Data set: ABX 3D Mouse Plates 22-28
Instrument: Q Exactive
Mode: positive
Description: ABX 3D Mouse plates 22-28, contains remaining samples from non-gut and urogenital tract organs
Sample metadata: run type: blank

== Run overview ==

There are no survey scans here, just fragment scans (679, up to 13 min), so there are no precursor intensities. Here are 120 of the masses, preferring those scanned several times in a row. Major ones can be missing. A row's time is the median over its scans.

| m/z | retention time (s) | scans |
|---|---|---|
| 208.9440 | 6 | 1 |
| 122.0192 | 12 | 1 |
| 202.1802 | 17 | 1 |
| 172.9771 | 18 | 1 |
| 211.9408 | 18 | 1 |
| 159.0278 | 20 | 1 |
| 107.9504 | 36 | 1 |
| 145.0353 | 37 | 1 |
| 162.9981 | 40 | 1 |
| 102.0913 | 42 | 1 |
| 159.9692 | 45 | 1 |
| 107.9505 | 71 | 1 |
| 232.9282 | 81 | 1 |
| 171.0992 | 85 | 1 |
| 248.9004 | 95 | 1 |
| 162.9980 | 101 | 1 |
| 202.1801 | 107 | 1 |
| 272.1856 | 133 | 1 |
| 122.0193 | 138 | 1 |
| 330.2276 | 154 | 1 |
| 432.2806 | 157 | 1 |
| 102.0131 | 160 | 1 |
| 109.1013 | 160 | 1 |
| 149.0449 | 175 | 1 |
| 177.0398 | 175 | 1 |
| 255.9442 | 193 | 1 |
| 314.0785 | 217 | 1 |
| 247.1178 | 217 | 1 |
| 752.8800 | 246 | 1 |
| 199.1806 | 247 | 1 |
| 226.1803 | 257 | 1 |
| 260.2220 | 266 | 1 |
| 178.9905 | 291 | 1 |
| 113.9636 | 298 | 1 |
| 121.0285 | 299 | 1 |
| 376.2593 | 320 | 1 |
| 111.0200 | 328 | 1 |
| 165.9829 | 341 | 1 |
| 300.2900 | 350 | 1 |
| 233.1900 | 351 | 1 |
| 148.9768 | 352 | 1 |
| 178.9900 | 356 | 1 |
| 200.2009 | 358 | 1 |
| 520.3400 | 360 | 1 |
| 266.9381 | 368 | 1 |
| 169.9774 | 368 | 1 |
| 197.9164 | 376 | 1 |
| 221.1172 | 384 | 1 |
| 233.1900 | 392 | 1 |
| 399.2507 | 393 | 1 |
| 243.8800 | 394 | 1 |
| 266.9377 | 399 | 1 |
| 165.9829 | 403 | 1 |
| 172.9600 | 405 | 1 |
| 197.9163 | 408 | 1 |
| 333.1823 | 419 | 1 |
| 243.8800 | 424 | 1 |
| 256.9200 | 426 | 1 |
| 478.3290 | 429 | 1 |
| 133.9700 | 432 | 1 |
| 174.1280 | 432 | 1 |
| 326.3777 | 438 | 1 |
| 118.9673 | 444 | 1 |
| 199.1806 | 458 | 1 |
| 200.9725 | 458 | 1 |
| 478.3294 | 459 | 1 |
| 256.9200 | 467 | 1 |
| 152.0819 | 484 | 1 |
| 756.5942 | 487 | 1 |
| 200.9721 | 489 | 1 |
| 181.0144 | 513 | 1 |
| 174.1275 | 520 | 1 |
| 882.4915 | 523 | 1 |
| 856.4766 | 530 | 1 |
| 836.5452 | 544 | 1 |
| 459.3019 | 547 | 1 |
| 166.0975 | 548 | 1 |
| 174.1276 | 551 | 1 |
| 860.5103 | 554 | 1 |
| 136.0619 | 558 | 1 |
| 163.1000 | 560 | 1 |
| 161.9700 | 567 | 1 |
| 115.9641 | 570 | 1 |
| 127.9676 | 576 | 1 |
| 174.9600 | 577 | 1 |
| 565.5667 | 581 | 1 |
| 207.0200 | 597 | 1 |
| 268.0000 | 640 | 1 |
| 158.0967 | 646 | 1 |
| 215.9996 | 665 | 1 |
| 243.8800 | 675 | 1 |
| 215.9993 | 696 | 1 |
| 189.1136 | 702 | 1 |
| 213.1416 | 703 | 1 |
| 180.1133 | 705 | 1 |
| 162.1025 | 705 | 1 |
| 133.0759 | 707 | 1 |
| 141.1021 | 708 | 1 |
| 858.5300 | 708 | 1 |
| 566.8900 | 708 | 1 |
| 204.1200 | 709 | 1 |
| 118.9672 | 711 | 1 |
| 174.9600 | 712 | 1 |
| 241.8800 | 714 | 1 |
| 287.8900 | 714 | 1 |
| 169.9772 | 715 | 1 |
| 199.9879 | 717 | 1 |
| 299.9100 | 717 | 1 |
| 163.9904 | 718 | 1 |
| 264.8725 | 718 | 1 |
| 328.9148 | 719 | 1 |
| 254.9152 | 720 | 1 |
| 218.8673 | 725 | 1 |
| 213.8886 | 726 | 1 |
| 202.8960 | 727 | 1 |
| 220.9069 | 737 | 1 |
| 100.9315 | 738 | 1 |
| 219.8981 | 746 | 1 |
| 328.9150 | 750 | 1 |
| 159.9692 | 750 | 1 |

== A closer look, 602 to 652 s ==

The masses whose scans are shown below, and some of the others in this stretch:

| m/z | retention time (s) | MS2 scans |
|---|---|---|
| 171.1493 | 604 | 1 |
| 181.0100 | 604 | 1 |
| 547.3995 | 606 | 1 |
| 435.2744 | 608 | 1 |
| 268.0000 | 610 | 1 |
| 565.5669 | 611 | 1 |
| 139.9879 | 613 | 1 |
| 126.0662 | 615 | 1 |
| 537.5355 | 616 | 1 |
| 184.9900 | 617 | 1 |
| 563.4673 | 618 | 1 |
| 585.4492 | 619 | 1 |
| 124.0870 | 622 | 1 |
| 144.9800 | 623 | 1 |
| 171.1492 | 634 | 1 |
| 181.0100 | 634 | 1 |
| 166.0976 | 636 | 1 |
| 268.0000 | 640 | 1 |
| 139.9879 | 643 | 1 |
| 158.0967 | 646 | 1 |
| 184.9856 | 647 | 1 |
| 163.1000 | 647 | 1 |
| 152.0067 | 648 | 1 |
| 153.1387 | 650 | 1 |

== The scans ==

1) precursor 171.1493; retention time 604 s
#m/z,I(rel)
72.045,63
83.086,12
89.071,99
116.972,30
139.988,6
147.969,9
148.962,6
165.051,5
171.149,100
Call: [M+H]+ of C9H18N2O; best candidate, uncertain: 3-Cyclohexyl-1,1-dimethylurea, CN(C)C(=O)NC1CCCCC1.
Candidates for C9H18N2O [M+H]+, with the chance of each: 3-Cyclohexyl-1,1-dimethylurea, CN(C)C(=O)NC1CCCCC1, p=57%; none of these, p=43%
Fragment ions: 72.045 = C3H6NO+ loss of C6H13N; 83.086 = C6H11+ loss of C3H8N2O; 89.071 = C3H9N2O+ loss of C6H10; 171.149 = C9H19N2O+ (precursor)

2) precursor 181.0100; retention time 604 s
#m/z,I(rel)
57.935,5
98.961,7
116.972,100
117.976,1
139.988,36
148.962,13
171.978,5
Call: Reads as inorganic or metal-containing ion.

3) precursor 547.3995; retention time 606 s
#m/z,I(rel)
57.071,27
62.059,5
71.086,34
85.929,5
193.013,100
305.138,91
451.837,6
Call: C33H55O6+; most likely C33H54O6 as [M+H]+. No structure assigned. Class: Benzene and substituted derivatives.
Fragment ions: 57.071 = C4H9+; 71.086 = C5H11+; 193.013 = C9H5O5+; 305.138 = C17H21O5+

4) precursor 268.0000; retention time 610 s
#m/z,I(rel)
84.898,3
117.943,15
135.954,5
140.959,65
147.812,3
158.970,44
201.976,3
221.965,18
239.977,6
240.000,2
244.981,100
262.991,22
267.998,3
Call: Reads as inorganic or metal-containing ion.

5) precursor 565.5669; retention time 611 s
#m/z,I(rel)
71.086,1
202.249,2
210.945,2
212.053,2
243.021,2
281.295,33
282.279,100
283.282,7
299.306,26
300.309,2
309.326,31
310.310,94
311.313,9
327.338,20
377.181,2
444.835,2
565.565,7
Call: Likely N-[2-(hexadecanoylamino)ethyl]octadecanamide, CCCCCCCCCCCCCCCCCC(=O)NCCNC(=O)CCCCCCCCCCCCCCC or a close isomer (C36H72N2O2, [M+H]+). Class: Fatty Acyls.
Fragment ions: 281.295 = C18H37N2+; 282.279 = C18H36NO+; 299.306 = C18H39N2O+; 309.326 = C20H41N2+; 310.310 = C20H40NO+; 327.338 = C20H43N2O+; 565.565 = C36H73N2O2+ (precursor)

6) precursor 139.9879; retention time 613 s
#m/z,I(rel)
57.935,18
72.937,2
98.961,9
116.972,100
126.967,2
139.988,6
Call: Reads as inorganic or metal-containing ion.

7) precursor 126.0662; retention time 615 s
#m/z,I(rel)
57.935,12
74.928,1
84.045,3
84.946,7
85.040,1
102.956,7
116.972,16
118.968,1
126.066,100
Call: Ion formula probably C5H8N3O+.

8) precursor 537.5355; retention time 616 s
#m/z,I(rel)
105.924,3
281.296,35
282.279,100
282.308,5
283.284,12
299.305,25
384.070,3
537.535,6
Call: [M+H]+ of C34H68N2O2; a weak lead is N-[2-(hexadecanoylamino)ethyl]hexadecanamide, CCCCCCCCCCCCCCCC(=O)NCCNC(=O)CCCCCCCCCCCCCCC or something close to it. Class: Fatty Acyls.
Fragment ions: 281.296 = C18H37N2+; 282.279 = C18H36NO+; 299.305 = C18H39N2O+; 537.535 = C34H69N2O2+ (precursor)

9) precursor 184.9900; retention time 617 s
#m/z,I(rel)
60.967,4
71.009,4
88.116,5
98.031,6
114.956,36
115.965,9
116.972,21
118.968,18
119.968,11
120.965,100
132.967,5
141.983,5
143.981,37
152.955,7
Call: Reads as inorganic or metal-containing ion.

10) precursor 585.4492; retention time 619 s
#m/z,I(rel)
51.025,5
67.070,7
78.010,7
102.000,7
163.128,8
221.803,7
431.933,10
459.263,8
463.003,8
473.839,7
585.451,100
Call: The ion is C35H62NaO5+. Another ion of the same compound would help confirm this.

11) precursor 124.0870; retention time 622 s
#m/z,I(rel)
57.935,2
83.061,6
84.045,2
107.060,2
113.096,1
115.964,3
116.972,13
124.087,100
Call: Ion formula probably C6H10N3+.

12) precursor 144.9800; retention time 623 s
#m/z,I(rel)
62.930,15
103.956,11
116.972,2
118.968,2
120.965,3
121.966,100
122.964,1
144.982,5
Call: Reads as inorganic or metal-containing ion.

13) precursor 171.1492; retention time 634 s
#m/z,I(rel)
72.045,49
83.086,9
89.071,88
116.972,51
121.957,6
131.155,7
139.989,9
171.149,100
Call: [M+H]+ of C9H18N2O; best candidate, uncertain: 3-Cyclohexyl-1,1-dimethylurea, CN(C)C(=O)NC1CCCCC1.
Candidates for C9H18N2O [M+H]+, with the chance of each: 3-Cyclohexyl-1,1-dimethylurea, CN(C)C(=O)NC1CCCCC1, p=56%; none of these, p=44%
Fragment ions: 72.045 = C3H6NO+ loss of C6H13N; 83.086 = C6H11+ loss of C3H8N2O; 89.071 = C3H9N2O+ loss of C6H10; 171.149 = C9H19N2O+ (precursor)

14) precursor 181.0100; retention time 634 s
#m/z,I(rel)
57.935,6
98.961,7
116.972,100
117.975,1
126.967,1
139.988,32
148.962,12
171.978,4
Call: Reads as inorganic or metal-containing ion.

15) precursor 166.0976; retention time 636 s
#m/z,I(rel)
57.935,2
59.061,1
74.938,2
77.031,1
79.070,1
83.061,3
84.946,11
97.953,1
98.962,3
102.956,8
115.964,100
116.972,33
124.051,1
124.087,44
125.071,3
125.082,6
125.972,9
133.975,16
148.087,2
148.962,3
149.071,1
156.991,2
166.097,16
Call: The ion is C8H12N3O+. A better scan would help confirm this. Some main peaks are unassigned, so the spectrum may be mixed.

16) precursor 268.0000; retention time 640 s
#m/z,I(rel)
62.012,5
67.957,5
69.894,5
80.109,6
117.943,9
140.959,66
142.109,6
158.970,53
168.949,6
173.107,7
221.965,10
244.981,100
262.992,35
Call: Reads as inorganic or metal-containing ion.

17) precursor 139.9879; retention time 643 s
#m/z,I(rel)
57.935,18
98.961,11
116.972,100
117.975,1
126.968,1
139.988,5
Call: Reads as inorganic or metal-containing ion.

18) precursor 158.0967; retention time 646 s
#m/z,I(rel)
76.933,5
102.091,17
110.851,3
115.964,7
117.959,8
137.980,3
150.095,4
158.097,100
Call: Reads as inorganic or metal-containing ion. A better scan would help confirm this.

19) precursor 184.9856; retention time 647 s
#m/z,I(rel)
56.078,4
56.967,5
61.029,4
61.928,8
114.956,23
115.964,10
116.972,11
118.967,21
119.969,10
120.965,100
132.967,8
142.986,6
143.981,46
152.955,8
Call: Reads as inorganic or metal-containing ion.

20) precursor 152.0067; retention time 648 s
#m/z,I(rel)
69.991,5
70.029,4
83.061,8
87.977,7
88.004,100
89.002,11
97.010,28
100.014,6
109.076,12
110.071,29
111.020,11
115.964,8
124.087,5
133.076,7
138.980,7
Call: Formula: undetermined. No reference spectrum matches.

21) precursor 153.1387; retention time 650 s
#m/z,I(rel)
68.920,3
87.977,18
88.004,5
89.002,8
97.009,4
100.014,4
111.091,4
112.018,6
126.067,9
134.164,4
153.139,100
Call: Ion formula probably C9H17N2+. A better scan would help confirm this.

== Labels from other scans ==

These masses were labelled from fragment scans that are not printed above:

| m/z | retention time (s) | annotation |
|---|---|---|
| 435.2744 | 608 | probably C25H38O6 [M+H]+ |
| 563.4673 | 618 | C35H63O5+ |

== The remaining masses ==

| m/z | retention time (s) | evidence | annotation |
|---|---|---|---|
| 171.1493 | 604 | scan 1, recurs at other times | tentatively 3-Cyclohexyl-1,1-dimethylurea, C9H18N2O [M+H]+ (perhaps background, or a peak's tail) |
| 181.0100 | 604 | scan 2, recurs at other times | probably an inorganic or metal-containing ion (perhaps background, or a peak's tail) |
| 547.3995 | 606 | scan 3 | probably C33H54O6 [M+H]+ |
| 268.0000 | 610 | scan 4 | probably an inorganic or metal-containing ion |
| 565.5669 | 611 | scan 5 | likely N-[2-(hexadecanoylamino)ethyl]octadecanamide or an isomer, C36H72N2O2 [M+H]+, usually a lab contaminant |
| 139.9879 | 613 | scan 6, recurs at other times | probably an inorganic or metal-containing ion (perhaps background, or a peak's tail) |
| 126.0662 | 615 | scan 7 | tentatively C5H8N3O+ |
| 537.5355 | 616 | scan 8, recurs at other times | tentatively N-[2-(hexadecanoylamino)ethyl]hexadecanamide or an isomer, C34H68N2O2 [M+H]+, usually a lab contaminant (perhaps background, or a peak's tail) |
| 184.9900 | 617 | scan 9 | probably an inorganic or metal-containing ion |
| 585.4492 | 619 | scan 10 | probably C35H62NaO5+ |
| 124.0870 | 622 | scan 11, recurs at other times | tentatively C6H10N3+ (perhaps background, or a peak's tail) |
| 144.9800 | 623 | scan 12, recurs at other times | probably an inorganic or metal-containing ion (perhaps background, or a peak's tail) |
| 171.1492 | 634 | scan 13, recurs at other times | tentatively 3-Cyclohexyl-1,1-dimethylurea, C9H18N2O [M+H]+ (perhaps background, or a peak's tail) |
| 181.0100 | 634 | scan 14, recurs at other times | probably an inorganic or metal-containing ion (perhaps background, or a peak's tail) |
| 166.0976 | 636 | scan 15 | probably C8H12N3O+ (the spectrum may be mixed) |
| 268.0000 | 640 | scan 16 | probably an inorganic or metal-containing ion |
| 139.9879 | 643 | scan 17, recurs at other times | probably an inorganic or metal-containing ion (perhaps background, or a peak's tail) |
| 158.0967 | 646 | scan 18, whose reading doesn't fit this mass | unassigned |
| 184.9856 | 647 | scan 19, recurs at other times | probably an inorganic or metal-containing ion (perhaps background, or a peak's tail) |
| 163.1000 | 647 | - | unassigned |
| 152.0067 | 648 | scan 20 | unassigned |
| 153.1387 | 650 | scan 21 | tentatively C9H17N2+ |